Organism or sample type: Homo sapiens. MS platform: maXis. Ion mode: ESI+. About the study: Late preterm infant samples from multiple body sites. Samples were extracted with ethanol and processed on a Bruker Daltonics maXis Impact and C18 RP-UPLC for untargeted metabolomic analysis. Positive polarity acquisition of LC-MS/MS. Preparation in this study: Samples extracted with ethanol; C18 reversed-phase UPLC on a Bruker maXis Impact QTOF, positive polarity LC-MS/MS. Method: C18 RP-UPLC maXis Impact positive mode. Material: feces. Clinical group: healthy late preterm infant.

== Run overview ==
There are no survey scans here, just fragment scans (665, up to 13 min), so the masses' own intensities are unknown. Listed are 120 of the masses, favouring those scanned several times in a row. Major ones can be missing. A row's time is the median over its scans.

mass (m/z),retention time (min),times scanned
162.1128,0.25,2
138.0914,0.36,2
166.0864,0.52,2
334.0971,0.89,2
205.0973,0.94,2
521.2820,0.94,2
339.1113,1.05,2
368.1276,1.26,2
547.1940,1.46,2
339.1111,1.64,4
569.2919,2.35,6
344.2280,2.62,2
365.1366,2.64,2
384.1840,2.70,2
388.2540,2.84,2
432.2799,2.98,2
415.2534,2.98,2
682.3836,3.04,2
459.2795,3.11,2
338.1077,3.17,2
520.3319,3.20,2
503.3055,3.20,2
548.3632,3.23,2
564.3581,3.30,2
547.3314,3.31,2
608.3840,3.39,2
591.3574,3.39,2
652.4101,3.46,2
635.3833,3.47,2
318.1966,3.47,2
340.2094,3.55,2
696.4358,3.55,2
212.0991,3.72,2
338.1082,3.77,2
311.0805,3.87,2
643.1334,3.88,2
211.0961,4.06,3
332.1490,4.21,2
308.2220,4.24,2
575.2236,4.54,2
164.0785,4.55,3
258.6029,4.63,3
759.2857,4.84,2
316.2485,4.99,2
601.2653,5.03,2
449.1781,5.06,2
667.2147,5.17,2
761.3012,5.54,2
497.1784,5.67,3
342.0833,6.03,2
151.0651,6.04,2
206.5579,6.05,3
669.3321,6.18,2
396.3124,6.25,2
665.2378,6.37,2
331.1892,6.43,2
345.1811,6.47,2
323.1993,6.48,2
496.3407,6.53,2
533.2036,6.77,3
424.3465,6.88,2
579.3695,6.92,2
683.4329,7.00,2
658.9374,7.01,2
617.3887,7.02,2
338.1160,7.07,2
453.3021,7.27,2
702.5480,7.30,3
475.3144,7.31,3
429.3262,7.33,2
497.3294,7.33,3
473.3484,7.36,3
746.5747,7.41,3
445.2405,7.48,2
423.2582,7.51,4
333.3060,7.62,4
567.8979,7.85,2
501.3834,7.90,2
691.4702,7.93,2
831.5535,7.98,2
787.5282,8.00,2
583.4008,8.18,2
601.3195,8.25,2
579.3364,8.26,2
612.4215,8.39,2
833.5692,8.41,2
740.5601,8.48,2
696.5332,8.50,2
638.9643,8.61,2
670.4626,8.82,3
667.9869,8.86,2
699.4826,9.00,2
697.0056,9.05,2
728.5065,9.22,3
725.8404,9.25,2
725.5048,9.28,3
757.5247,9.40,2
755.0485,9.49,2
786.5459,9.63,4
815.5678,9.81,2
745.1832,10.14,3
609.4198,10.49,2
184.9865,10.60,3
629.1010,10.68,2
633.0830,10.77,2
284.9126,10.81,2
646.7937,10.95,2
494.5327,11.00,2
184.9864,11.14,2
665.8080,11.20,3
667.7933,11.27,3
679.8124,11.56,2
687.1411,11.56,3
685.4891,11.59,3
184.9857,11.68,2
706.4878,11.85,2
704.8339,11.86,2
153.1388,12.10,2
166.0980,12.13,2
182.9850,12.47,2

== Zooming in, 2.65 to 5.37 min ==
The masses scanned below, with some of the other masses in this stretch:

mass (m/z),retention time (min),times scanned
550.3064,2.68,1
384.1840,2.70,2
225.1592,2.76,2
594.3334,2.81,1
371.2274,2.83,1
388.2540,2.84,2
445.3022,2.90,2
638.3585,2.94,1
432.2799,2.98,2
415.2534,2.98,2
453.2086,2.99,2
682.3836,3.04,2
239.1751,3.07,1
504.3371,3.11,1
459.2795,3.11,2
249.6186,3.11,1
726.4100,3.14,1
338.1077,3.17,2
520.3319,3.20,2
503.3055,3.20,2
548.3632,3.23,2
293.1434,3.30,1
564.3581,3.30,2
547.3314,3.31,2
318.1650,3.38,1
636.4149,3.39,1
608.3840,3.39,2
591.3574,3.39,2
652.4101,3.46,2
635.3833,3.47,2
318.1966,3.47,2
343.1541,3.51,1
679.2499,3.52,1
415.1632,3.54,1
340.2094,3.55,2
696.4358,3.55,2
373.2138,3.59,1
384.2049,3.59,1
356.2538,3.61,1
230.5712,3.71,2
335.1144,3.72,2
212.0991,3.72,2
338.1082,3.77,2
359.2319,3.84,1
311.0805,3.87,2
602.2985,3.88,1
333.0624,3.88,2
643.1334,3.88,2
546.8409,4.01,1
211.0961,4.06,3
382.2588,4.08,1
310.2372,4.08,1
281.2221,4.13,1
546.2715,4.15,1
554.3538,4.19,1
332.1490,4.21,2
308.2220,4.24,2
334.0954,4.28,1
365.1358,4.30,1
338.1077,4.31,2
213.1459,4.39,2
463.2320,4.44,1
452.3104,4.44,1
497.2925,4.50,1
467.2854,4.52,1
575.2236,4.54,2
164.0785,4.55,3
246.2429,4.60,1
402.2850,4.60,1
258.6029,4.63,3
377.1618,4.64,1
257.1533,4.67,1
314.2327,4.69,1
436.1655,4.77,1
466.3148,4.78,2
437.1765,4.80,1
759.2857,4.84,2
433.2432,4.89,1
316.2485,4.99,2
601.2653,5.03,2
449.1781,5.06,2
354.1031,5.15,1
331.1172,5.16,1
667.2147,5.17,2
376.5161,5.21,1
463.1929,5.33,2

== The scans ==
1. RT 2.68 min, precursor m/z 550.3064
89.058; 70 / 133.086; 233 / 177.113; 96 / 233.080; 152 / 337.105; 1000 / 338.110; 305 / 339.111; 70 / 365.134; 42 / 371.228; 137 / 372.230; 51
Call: Ion formula C22H48NO14+; adduct and structure open. This scan alone may not settle the call. Much of the strong signal is not assigned to this ion.

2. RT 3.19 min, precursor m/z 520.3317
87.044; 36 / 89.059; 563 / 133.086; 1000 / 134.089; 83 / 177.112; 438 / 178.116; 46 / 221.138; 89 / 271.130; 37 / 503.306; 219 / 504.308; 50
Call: Level 2: undecaethylene glycol | C22H46O12 | [M+NH4]+ | OCCOCCOCCOCCOCCOCCOCCOCCOCCOCCOCCO.
Assigned peaks:
- 87.044 = C4H7O2+
- 89.059 = C4H9O2+
- 133.086 = C6H13O3+
- 177.112 = C8H17O4+
- 221.138 = C10H21O5+
- 503.306 = C22H47O12+ loss of NH3

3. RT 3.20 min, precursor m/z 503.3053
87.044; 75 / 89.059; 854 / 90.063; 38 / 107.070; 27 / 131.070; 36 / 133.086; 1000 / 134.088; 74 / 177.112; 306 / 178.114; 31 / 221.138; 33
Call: Appears at about the same time as scan 2, and together they fit one molecule, C22H46O12, as [M+NH4]+ there and [M+H]+ here. [M+H]+, C22H46O12, OCCOCCOCCOCCOCCOCCOCCOCCOCCOCCOCCO, undecaethylene glycol [level 2] A positional isomer or stereoisomer could give the same spectrum.
Assigned peaks:
- 87.044 = C4H7O2+
- 89.059 = C4H9O2+
- 107.070 = C4H11O3+
- 131.070 = C6H11O3+
- 133.086 = C6H13O3+
- 177.112 = C8H17O4+
- 221.138 = C10H21O5+

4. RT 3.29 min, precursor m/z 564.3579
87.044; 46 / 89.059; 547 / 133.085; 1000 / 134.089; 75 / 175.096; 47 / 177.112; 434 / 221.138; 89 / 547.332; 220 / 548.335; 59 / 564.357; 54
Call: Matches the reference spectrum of dodecaethylene glycol. Formula C24H50O13, ion [M+NH4]+, structure OCCOCCOCCOCCOCCOCCOCCOCCOCCOCCOCCOCCO.
Assigned peaks:
- 87.044 = C4H7O2+
- 89.059 = C4H9O2+
- 133.085 = C6H13O3+
- 175.096 = C8H15O4+
- 177.112 = C8H17O4+
- 221.138 = C10H21O5+
- 547.332 = C24H51O13+ loss of NH3
- 564.357 = C24H54NO13+ precursor

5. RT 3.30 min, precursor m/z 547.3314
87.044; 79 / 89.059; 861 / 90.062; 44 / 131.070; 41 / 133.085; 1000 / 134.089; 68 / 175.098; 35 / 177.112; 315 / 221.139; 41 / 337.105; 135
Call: Appears at about the same time as scan 4, and the two masses fit one molecule, C24H50O13, as [M+NH4]+ there and [M+H]+ here. Likely dodecaethylene glycol, OCCOCCOCCOCCOCCOCCOCCOCCOCCOCCOCCOCCO (C24H50O13, [M+H]+). Estimated probability 0.78.
Chance of each structure for C24H50O13 [M+H]+:
- dodecaethylene glycol, OCCOCCOCCOCCOCCOCCOCCOCCOCCOCCOCCOCCO: 0.78
- none of these: 0.22
Assigned peaks:
- 87.044 = C4H7O2+
- 89.059 = C4H9O2+
- 131.070 = C6H11O3+
- 133.085 = C6H13O3+
- 177.112 = C8H17O4+
- 221.139 = C10H21O5+

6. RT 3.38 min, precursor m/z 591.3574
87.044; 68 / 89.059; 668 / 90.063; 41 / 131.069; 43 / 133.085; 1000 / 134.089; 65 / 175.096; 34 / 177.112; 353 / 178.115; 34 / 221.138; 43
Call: C26H54O14, seen as [M+H]+. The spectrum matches HO-PEG13-OH, OCCOCCOCCOCCOCCOCCOCCOCCOCCOCCOCCOCCOCCO (MSI level 2). Stereochemistry is not determined.
Assigned peaks:
- 87.044 = C4H7O2+
- 89.059 = C4H9O2+
- 131.069 = C6H11O3+
- 133.085 = C6H13O3+
- 175.096 = C8H15O4+
- 177.112 = C8H17O4+
- 221.138 = C10H21O5+

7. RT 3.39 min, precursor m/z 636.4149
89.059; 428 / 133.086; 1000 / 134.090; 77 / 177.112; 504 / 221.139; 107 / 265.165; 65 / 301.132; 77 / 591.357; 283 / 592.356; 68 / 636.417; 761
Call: Ion C28H62NO14+, likely [M+NH4]+ of C28H58O14; structure open. Estimated probability 0.74.
Chance of each structure for C28H58O14 [M+NH4]+:
- CCOCCOCCOCCOCCOCCOCCOCCOCCOCCOCCOCCOCCOCCO: 0.44
- none of these: 0.56
Assigned peaks:
- 89.059 = C4H9O2+
- 133.086 = C6H13O3+
- 177.112 = C8H17O4+
- 221.139 = C10H21O5+
- 265.165 = C12H25O6+
- 591.357 = C26H55O14+ loss of C2H7N
- 592.356 = C25H54NO14+ loss of C3H8
- 636.417 = C28H62NO14+ precursor

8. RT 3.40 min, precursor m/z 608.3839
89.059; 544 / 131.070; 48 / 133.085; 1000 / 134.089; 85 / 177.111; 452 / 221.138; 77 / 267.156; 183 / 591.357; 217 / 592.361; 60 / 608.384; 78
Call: Elutes with scan 6, and the two masses fit one molecule, C26H54O14, as [M+H]+ there and [M+NH4]+ here. Formula C26H54O14, ion [M+NH4]+. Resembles HO-PEG13-OH (OCCOCCOCCOCCOCCOCCOCCOCCOCCOCCOCCOCCOCCO) but not peak for peak; possibly an isomer.
Assigned peaks:
- 89.059 = C4H9O2+
- 133.085 = C6H13O3+
- 177.111 = C8H17O4+
- 221.138 = C10H21O5+
- 608.384 = C26H58NO14+ precursor

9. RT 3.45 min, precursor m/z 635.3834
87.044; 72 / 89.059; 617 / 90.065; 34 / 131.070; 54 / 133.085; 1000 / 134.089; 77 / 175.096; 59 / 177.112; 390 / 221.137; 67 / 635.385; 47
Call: Likely HO-PEG14-OH, OCCOCCOCCOCCOCCOCCOCCOCCOCCOCCOCCOCCOCCOCCO (C28H58O15, [M+H]+). Estimated probability 0.81.
Chance of each structure for C28H58O15 [M+H]+:
- HO-PEG14-OH, OCCOCCOCCOCCOCCOCCOCCOCCOCCOCCOCCOCCOCCOCCO: 0.81
- none of these: 0.19
Assigned peaks:
- 87.044 = C4H7O2+
- 89.059 = C4H9O2+
- 131.070 = C6H11O3+
- 133.085 = C6H13O3+
- 175.096 = C8H15O4+
- 177.112 = C8H17O4+
- 221.137 = C10H21O5+
- 635.385 = C28H59O15+ precursor

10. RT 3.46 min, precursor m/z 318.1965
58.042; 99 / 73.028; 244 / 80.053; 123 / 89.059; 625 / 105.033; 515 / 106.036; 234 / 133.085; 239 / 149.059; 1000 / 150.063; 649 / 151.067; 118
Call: By mass alone: 89.059 C4H9O2+, 73.028 C3H5O2+.

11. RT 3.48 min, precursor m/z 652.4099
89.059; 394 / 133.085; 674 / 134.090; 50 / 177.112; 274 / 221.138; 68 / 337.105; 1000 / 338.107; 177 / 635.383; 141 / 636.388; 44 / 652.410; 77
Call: Elutes with scan 9, and together they fit one molecule, C28H58O15, as [M+H]+ there and [M+NH4]+ here. So this ion is probably C28H62NO15+.
Assigned peaks:
- 89.059 = C4H9O2+
- 133.085 = C6H13O3+
- 177.112 = C8H17O4+
- 221.138 = C10H21O5+
- 635.383 = C28H59O15+ loss of NH3
- 652.410 = C28H62NO15+ precursor

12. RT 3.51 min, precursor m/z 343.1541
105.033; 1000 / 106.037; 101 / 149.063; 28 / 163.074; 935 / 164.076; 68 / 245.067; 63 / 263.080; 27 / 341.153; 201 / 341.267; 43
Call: Tentatively Di(propylene glycol) dibenzoate, CC(COCC(C)OC(=O)c1ccccc1)OC(=O)c1ccccc1 (C20H22O5, [M+H]+). Estimated probability 0.60.
Chance of each structure for C20H22O5 [M+H]+:
- Di(propylene glycol) dibenzoate, CC(COCC(C)OC(=O)c1ccccc1)OC(=O)c1ccccc1: 0.60
- 2-(2-benzoyloxypropoxy)propyl benzoate, CC(COC(=O)c1ccccc1)OCC(C)OC(=O)c1ccccc1: 0.11
- 3-(3-benzoyloxypropoxy)propyl benzoate, O=C(OCCCOCCCOC(=O)c1ccccc1)c1ccccc1: 0.10
- 2-(1-benzoyloxypropan-2-yloxy)propyl benzoate, CC(COC(=O)c1ccccc1)OC(C)COC(=O)c1ccccc1: 0.09
- none of these: 0.10
Assigned peaks:
- 105.033 = C7H5O+
- 163.074 = C10H11O2+ loss of C10H12O3

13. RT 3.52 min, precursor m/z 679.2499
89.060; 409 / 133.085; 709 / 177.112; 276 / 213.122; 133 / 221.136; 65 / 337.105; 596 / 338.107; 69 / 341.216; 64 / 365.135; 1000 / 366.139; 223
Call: Tentative composition C38H40NaO10+. This ion alone may not settle the call. Estimated probability 0.81.

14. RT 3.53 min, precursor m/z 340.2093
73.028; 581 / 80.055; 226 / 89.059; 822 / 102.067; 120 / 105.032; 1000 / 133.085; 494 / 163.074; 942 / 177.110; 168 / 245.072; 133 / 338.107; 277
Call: By mass alone: 89.059 C4H9O2+, 73.028 C3H5O2+. Tentative formulas, best first: C18H30NO5+, score 0.18.

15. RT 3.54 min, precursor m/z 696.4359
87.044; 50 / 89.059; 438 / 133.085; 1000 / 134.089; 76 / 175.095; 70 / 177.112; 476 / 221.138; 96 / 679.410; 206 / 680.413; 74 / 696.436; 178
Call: Likely HO-PEG15-OH, OCCOCCOCCOCCOCCOCCOCCOCCOCCOCCOCCOCCOCCOCCOCCO (C30H62O16, [M+NH4]+). Estimated probability 0.76. Likely class: Organooxygen compounds.
Chance of each structure for C30H62O16 [M+NH4]+:
- HO-PEG15-OH, OCCOCCOCCOCCOCCOCCOCCOCCOCCOCCOCCOCCOCCOCCOCCO: 0.76
- none of these: 0.24
Assigned peaks:
- 87.044 = C4H7O2+
- 89.059 = C4H9O2+
- 133.085 = C6H13O3+
- 175.095 = C8H15O4+
- 177.112 = C8H17O4+
- 221.138 = C10H21O5+
- 679.410 = C30H63O16+ loss of NH3
- 696.436 = C30H66NO16+ precursor

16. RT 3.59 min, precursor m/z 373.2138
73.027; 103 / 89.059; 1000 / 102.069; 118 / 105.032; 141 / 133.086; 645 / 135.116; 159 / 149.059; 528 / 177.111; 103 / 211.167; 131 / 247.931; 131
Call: By mass alone: 89.059 C4H9O2+, 73.027 C3H5O2+.

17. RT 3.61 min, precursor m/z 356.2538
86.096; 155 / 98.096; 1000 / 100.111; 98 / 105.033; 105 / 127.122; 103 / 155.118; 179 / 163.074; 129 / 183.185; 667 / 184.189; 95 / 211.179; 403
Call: Tentative composition C18H34N3O4+. Estimated probability 0.70.
Assigned peaks:
- 86.096 = C5H12N+
- 98.096 = C6H12N+
- 100.111 = C6H14N+
- 105.033 = C7H5O+
- 127.122 = C7H15N2+
- 155.118 = C8H15N2O+
- 183.185 = C11H23N2+ loss of C7H11NO4
- 211.179 = C12H23N2O+ loss of C6H11NO3

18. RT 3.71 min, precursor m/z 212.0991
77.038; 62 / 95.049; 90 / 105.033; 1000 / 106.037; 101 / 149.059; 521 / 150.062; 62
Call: Tentatively 2-(2-Hydroxyethoxy)ethyl benzoate, O=C(OCCOCCO)c1ccccc1 (C11H14O4, [M+H]+). What was isolated is the M+1 isotope of that ion. Estimated probability 0.69.

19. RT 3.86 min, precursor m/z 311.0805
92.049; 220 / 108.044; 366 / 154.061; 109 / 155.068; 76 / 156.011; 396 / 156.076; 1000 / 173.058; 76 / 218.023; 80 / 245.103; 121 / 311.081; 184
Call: Likely Sulfadimethoxine, COc1cc(NS(=O)(=O)c2ccc(N)cc2)nc(OC)n1 (C12H14N4O4S, [M+H]+). Estimated probability 0.79.
Chance of each structure for C12H14N4O4S [M+H]+:
- Sulfadimethoxine, COc1cc(NS(=O)(=O)c2ccc(N)cc2)nc(OC)n1: 0.79
- sulphamoprine, COc1cc(OC)nc(NS(=O)(=O)c2ccc(N)cc2)n1: 0.09
- Sulfadoxine, COc1ncnc(NS(=O)(=O)c2ccc(N)cc2)c1OC: 0.05
- none of these: 0.07
Assigned peaks:
- 92.049 = C6H6N+
- 108.044 = C6H6NO+
- 154.061 = C6H8N3O2+ loss of C6H7NO2S
- 156.011 = C6H6NO2S+ loss of C6H9N3O2
- 156.076 = C6H10N3O2+ loss of C6H5NO2S
- 218.023 = C6H8N3O4S+ loss of C6H7N
- 245.103 = C12H13N4O2+ loss of H2O2S
- 311.081 = C12H15N4O4S+ precursor

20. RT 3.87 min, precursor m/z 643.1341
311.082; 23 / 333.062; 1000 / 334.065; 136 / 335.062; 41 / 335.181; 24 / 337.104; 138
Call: Appears at about the same time as scan 19, and together they fit one molecule, C12H14N4O4S, as [M+H]+ there and [2M+Na]+ here. The ion is then C24H28N8NaO8S2+.

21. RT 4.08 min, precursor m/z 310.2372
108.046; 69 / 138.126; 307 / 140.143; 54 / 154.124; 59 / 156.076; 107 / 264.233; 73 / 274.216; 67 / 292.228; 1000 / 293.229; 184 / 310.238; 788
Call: Ion formula C18H32NO3+; adduct and structure open. Estimated probability 1.00.
Assigned peaks:
- 140.143 = C9H18N+ loss of C9H14O3
- 154.124 = C9H16NO+ loss of C9H16O2
- 264.233 = C17H30NO+ loss of CH2O2
- 274.216 = C18H28NO+ loss of 2 H2O
- 292.228 = C18H30NO2+ loss of H2O
- 310.238 = C18H32NO3+ precursor

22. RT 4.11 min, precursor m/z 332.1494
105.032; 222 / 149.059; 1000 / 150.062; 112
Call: Diethylene glycol dibenzoate, O=C(OCCOCCOC(=O)c1ccccc1)c1ccccc1; C18H18O5, [M+NH4]+. No standard was run. Estimated probability 0.97.
Chance of each structure for C18H18O5 [M+NH4]+:
- Diethylene glycol dibenzoate, O=C(OCCOCCOC(=O)c1ccccc1)c1ccccc1: 0.97
- none of these: 0.03
Assigned peaks:
- 105.032 = C7H5O+ benzoyl
- 149.059 = C9H9O2+ loss of C9H13NO3

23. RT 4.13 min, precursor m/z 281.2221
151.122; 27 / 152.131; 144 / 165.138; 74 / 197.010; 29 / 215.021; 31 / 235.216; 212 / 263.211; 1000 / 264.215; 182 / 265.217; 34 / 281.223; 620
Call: Ion C16H29N2O2+, likely [M+H]+ of C16H28N2O2; structure open. Estimated probability 0.99.
Assigned peaks:
- 165.138 = C10H17N2+ loss of C6H12O2
- 235.216 = C15H27N2+ loss of CH2O2
- 263.211 = C16H27N2O+ loss of H2O
- 281.223 = C16H29N2O2+ precursor

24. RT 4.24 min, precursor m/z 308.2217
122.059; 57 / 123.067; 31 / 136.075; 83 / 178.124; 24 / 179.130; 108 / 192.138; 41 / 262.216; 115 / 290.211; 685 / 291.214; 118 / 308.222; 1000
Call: Ion C18H30NO3+, likely [M+H]+ of C18H29NO3; structure open. Estimated probability 1.00.
Assigned peaks:
- 122.059 = C7H8NO+ loss of C11H22O2
- 136.075 = C8H10NO+ loss of C10H20O2
- 192.138 = C12H18NO+ loss of C6H12O2
- 262.216 = C17H28NO+ loss of CH2O2
- 290.211 = C18H28NO2+ loss of H2O
- 308.222 = C18H30NO3+ precursor

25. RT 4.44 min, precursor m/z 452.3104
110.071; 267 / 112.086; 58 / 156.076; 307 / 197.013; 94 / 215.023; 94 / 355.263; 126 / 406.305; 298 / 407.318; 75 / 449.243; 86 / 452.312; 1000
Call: Ion C24H42N3O5+, likely [M+H]+ of C24H41N3O5; structure open. This scan alone may not settle the call. Estimated probability 0.89.
Chance of each structure for C24H41N3O5 [M+H]+:
- O=C(O)CCCCCCCCCCCCCCCCC(=O)NC(Cc1cnc[nH]1)C(=O)O (in silico): 0.11
- O=C(CCCCCCCC1OC1CCCCCCCCO)NC(Cc1cnc[nH]1)C(=O)O (in silico): 0.04
- none of these: 0.85
Assigned peaks:
- 110.071 = C5H8N3+
- 112.086 = C5H10N3+
- 156.076 = C6H10N3O2+
- 406.305 = C23H40N3O3+ loss of CH2O2
- 452.312 = C24H42N3O5+ precursor

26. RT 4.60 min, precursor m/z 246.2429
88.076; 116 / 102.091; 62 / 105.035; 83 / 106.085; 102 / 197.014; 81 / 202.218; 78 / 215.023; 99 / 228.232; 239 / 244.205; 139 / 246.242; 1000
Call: Ion formula C14H32NO2+; adduct and structure open. Estimated probability 0.95.
Assigned peaks:
- 202.218 = C12H28NO+ loss of C2H4O
- 228.232 = C14H30NO+ loss of H2O
- 246.242 = C14H32NO2+ precursor

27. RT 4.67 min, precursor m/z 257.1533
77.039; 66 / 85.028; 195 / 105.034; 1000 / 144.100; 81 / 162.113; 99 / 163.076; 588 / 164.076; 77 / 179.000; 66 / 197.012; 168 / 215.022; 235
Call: Ion formula C17H21O2+; adduct and structure open. Estimated probability 0.98.
Assigned peaks:
- 77.039 = C6H5+ loss of C11H16O2
- 85.028 = C4H5O2+ loss of C13H16
- 105.034 = C7H5O+ loss of C10H16O
- 163.076 = C10H11O2+ loss of C7H10

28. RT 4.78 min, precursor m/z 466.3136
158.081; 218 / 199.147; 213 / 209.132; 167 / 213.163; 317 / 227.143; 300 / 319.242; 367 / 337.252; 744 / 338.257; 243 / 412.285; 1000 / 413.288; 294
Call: Formula C26H43NO6, ion [M+H]+. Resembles glycocholic acid (C(C)(CCC(=O)NCC(=O)O)C1CCC2C3C(O)CC4CC(O)CCC4(C)C3CC(O)C12C) but not peak for peak; possibly an isomer. The isomer glycohyocholic acid (CC(CCC(=O)NCC(=O)O)C1CCC2C3C(O)C(O)C4CC(O)CCC4(C)C3CCC12C) fits about as well.
Assigned peaks:
- 158.081 = C7H12NO3+
- 199.147 = C15H19+
- 209.132 = C16H17+
- 213.163 = C16H21+
- 227.143 = C16H19O+
- 319.242 = C24H31+
- 337.252 = C24H33O+
- 412.285 = C26H38NO3+ loss of 3 H2O

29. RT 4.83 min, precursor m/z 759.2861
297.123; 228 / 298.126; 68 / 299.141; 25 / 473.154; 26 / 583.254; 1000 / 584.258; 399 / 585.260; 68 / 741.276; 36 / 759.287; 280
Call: Ion C39H43N4O12+, likely [M+H]+ of C39H42N4O12; structure open. Estimated probability 0.96. Likely class: Tetrapyrroles and derivatives.
Assigned peaks:
- 297.123 = C17H17N2O3+
- 583.254 = C33H35N4O6+ loss of C6H8O6
- 759.287 = C39H43N4O12+ precursor

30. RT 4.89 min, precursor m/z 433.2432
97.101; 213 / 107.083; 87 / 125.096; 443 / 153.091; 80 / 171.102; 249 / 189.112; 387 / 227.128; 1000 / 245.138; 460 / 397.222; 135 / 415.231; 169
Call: Tentative composition C21H37O9+.
Assigned peaks:
- 97.101 = C7H13+
- 125.096 = C8H13O+
- 153.091 = C9H13O2+
- 171.102 = C9H15O3+
- 189.112 = C9H17O4+
- 227.128 = C12H19O4+
- 245.138 = C12H21O5+ loss of C9H16O4
- 397.222 = C21H33O7+ loss of 2 H2O
- 415.231 = C21H35O8+ loss of H2O

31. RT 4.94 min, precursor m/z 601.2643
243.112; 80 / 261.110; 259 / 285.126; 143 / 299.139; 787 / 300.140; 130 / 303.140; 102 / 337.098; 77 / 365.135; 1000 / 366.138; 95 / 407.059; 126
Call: Tentative composition C33H37N4O7+. Estimated probability 0.75. Likely class: Tetrapyrroles and derivatives. This scan alone may not settle the call.
Chance of each structure for C33H36N4O7 [M+H]+:
- C=CC1=C(C)C(=Cc2[nH]c(Cc3[nH]c(C=C4NC(=O)C(C)=C4C=C)c(C)c3CCC(=O)O)c(CCC(=O)O)c2C)[NH+]([O-])C1=O: 0.07
- C=CC1=C(C)C(=Cc2[nH]c(Cc3[nH]c(C=C4NC(=O)C(C)=C4C4CO4)c(C)c3CCC(=O)O)c(CCC(=O)O)c2C)NC1=O (in silico): 0.05
- none of these: 0.88
Assigned peaks:
- 243.112 = C14H15N2O2+
- 285.126 = C21H17O+
- 299.139 = C17H19N2O3+
- 337.098 = C22H13N2O2+
- 407.059 = C19H11N4O7+ loss of C14H26

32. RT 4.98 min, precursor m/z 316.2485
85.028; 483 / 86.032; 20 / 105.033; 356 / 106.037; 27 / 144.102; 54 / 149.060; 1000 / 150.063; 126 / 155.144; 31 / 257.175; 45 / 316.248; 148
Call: Lipid: CAR 10:0 (C17H33NO4, [M+H]+).
Assigned peaks:
- 85.028 = C4H5O2+
- 105.033 = C7H5O+
- 144.102 = C7H14NO2+ loss of C10H20O2
- 149.060 = C9H9O2+
- 257.175 = C14H25O4+ loss of C3H9N
- 316.248 = C17H34NO4+ precursor

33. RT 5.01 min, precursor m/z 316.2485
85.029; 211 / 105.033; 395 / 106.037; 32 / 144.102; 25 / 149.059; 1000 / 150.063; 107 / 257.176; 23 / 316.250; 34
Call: Tentative composition C17H34NO4+. Estimated probability 0.69.
Assigned peaks:
- 85.029 = C4H5O2+
- 105.033 = C7H5O+
- 149.059 = C9H9O2+
- 316.250 = C17H34NO4+ precursor

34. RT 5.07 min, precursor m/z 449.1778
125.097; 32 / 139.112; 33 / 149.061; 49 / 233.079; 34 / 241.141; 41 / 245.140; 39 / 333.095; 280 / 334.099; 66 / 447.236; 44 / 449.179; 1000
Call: Tentative composition C21H30NaO9+. Estimated probability 0.73.
Assigned peaks:
- 125.097 = C8H13O+
- 139.112 = C9H15O+
- 149.061 = C9H9O2+
- 241.141 = C11H22NaO4+
- 245.140 = C12H21O5+
- 333.095 = C15H18NaO7+ loss of C6H12O2
- 449.179 = C21H30NaO9+ precursor

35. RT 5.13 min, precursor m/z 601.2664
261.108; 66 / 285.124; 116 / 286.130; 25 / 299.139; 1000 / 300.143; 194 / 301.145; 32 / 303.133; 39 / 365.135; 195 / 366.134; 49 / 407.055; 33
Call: Ion C33H37N4O7+, likely [M+H]+ of C33H36N4O7; structure open. Estimated probability 0.91.
Assigned peaks:
- 261.108 = C10H17N2O6+
- 285.124 = C16H17N2O3+
- 299.139 = C17H19N2O3+
- 365.135 = C17H21N2O7+
- 366.134 = C21H20NO5+

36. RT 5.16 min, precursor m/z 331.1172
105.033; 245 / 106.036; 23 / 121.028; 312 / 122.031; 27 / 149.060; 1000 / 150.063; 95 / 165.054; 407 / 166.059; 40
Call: Ion C18H19O6+, likely [M+H]+ of C18H18O6; structure open. Estimated probability 1.00.
Chance of each structure for C18H18O6 [M+H]+:
- O=C(OCCOCCOC(=O)c1ccc(O)cc1)c1ccccc1 (in silico): 0.17
- O=C(OCCOCCOC(=O)c1ccccc1O)c1ccccc1 (in silico): 0.06
- none of these: 0.77
Assigned peaks:
- 105.033 = C7H5O+
- 121.028 = C7H5O2+
- 149.060 = C9H9O2+ loss of C9H10O4
- 165.054 = C9H9O3+ loss of C9H10O3

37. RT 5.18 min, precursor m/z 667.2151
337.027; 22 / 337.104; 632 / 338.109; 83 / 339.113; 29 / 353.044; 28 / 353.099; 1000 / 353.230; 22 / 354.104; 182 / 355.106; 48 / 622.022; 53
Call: Tentative formulas, best first: C36H36NaO11+, score 0.11.

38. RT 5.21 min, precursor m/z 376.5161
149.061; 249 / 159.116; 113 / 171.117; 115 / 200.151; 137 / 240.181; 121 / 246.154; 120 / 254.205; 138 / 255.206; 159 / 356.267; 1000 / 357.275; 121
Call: By mass alone: 171.117 C13H15+.

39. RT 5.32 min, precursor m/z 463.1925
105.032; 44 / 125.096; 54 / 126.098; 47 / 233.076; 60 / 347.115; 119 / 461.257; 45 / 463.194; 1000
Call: Tentative composition C22H32NaO9+. This scan alone may not settle the call.

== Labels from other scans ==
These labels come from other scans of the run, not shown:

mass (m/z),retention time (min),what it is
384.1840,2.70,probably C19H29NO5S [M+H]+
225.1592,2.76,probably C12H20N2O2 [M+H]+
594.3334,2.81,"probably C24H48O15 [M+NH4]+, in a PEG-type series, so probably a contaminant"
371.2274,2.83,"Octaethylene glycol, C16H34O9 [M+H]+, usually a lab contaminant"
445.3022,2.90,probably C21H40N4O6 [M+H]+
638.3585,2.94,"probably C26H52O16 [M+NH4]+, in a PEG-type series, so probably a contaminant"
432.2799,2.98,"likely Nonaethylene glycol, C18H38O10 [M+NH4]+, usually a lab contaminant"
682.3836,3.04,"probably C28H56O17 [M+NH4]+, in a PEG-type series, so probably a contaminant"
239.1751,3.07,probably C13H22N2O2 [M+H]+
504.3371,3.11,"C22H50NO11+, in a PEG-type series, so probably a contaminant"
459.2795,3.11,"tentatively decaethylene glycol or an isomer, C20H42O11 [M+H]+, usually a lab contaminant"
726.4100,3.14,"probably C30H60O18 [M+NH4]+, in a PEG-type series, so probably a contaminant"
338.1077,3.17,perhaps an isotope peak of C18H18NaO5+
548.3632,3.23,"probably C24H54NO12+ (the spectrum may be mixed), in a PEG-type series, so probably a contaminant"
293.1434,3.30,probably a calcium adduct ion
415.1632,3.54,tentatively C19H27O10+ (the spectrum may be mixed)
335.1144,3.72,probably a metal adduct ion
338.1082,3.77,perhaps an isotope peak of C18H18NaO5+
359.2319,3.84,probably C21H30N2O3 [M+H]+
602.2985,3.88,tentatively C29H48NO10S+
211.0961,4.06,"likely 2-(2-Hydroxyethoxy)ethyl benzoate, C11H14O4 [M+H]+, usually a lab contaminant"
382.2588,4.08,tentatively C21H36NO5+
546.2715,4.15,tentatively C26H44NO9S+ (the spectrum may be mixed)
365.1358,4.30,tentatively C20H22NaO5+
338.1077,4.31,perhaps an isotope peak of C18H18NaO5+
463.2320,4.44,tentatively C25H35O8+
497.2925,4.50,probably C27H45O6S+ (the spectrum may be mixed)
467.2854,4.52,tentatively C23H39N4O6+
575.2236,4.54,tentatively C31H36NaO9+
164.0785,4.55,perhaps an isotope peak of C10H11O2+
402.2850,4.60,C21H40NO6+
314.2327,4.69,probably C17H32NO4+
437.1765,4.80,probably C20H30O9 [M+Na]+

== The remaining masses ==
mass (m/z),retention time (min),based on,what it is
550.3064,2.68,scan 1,"probably C22H48NO14+ (the spectrum may be mixed), in a PEG-type series, so probably a contaminant"
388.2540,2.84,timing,"probably [M+NH4]+ of the molecule that gives 371.2274 (Octaethylene glycol), usually a lab contaminant"
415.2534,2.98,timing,"probably [M+H]+ of the molecule that gives 432.2799 (likely Nonaethylene glycol), usually a lab contaminant"
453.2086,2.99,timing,"probably [M+K]+ of the molecule that gives 432.2799 (likely Nonaethylene glycol), usually a lab contaminant"
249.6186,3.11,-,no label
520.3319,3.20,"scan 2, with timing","probably [M+NH4]+ of the molecule that gives 503.3055 (putatively undecaethylene glycol), usually a lab contaminant"
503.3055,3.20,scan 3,"putatively undecaethylene glycol, C22H46O12 [M+H]+, usually a lab contaminant"
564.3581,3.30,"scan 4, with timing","probably [M+NH4]+ of the molecule that gives 547.3314 (likely dodecaethylene glycol), usually a lab contaminant"
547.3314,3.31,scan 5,"likely dodecaethylene glycol, C24H50O13 [M+H]+, usually a lab contaminant"
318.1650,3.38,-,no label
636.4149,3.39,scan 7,"probably C28H58O14 [M+NH4]+, in a PEG-type series, so probably a contaminant"
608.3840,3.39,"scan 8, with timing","probably [M+NH4]+ of the molecule that gives 591.3574 (putatively HO-PEG13-OH), usually a lab contaminant"
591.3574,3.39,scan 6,"putatively HO-PEG13-OH, C26H54O14 [M+H]+, usually a lab contaminant"
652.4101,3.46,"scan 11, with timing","probably [M+NH4]+ of the molecule that gives 635.3833 (likely HO-PEG14-OH), usually a lab contaminant"
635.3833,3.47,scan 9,"likely HO-PEG14-OH, C28H58O15 [M+H]+, usually a lab contaminant"
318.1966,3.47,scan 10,no label
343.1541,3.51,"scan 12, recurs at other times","tentatively Di(propylene glycol) dibenzoate, C20H22O5 [M+H]+, usually a lab contaminant (perhaps background, or a peak's tail)"
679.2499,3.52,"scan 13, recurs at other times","tentatively C38H40NaO10+ (perhaps background, or a peak's tail)"
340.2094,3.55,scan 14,no label
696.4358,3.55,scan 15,"likely HO-PEG15-OH, C30H62O16 [M+NH4]+, usually a lab contaminant"
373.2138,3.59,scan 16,no label
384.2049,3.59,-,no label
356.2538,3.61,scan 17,tentatively C18H34N3O4+
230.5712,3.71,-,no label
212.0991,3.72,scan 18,perhaps an isotope peak of C11H15O4+
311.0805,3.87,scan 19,"likely Sulfadimethoxine, C12H14N4O4S [M+H]+, often an added standard"
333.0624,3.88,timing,"probably [M+Na]+ of the molecule that gives 311.0805 (likely Sulfadimethoxine), often an added standard"
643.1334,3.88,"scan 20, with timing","probably [2M+Na]+ of the molecule that gives 311.0805 (likely Sulfadimethoxine), often an added standard"
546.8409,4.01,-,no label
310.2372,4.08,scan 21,C18H32NO3+
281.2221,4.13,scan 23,probably C16H28N2O2 [M+H]+
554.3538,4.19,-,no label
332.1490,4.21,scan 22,"Diethylene glycol dibenzoate, C18H18O5 [M+NH4]+, usually a lab contaminant"
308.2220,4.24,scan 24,probably C18H29NO3 [M+H]+
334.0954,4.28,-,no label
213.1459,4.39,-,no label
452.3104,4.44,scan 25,probably C24H41N3O5 [M+H]+
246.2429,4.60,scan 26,C14H32NO2+
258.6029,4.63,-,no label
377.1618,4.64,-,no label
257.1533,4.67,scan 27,C17H21O2+
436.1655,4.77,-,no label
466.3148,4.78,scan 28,"tentatively glycocholic acid or an isomer, C26H43NO6 [M+H]+"
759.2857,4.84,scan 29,probably C39H42N4O12 [M+H]+
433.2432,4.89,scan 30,tentatively C21H37O9+
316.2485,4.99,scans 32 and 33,"CAR 10:0, C17H33NO4 [M+H]+"
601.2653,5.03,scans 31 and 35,probably C33H36N4O7 [M+H]+
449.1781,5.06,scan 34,tentatively C21H30NaO9+
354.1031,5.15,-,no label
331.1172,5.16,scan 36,probably C18H18O6 [M+H]+
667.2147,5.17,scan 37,no label
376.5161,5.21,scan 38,no label
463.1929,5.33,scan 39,tentatively C22H32NaO9+

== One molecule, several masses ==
- At 2.83 min, 2 masses probably come from one molecule, Octaethylene glycol (C16H34O9), usually a lab contaminant: 371.2274 [M+H]+ and 388.2540 [M+NH4]+.
- At 2.98 min, 3 masses probably come from one molecule, likely Nonaethylene glycol (C18H38O10), usually a lab contaminant: 432.2799 [M+NH4]+, 415.2534 [M+H]+ and 453.2086 [M+K]+.
- At 3.20 min, 2 masses probably come from one molecule, putatively undecaethylene glycol (C22H46O12), usually a lab contaminant: 503.3055 [M+H]+ and 520.3319 [M+NH4]+.
- At 3.31 min, 2 masses probably come from one molecule, likely dodecaethylene glycol (C24H50O13), usually a lab contaminant: 547.3314 [M+H]+ and 564.3581 [M+NH4]+.
- At 3.39 min, 2 masses probably come from one molecule, putatively HO-PEG13-OH (C26H54O14), usually a lab contaminant: 591.3574 [M+H]+ and 608.3840 [M+NH4]+.
- At 3.47 min, 2 masses probably come from one molecule, likely HO-PEG14-OH (C28H58O15), usually a lab contaminant: 635.3833 [M+H]+ and 652.4101 [M+NH4]+.
- At 3.87 min, 3 masses probably come from one molecule, likely Sulfadimethoxine (C12H14N4O4S), often an added standard: 311.0805 [M+H]+, 333.0624 [M+Na]+ and 643.1334 [2M+Na]+.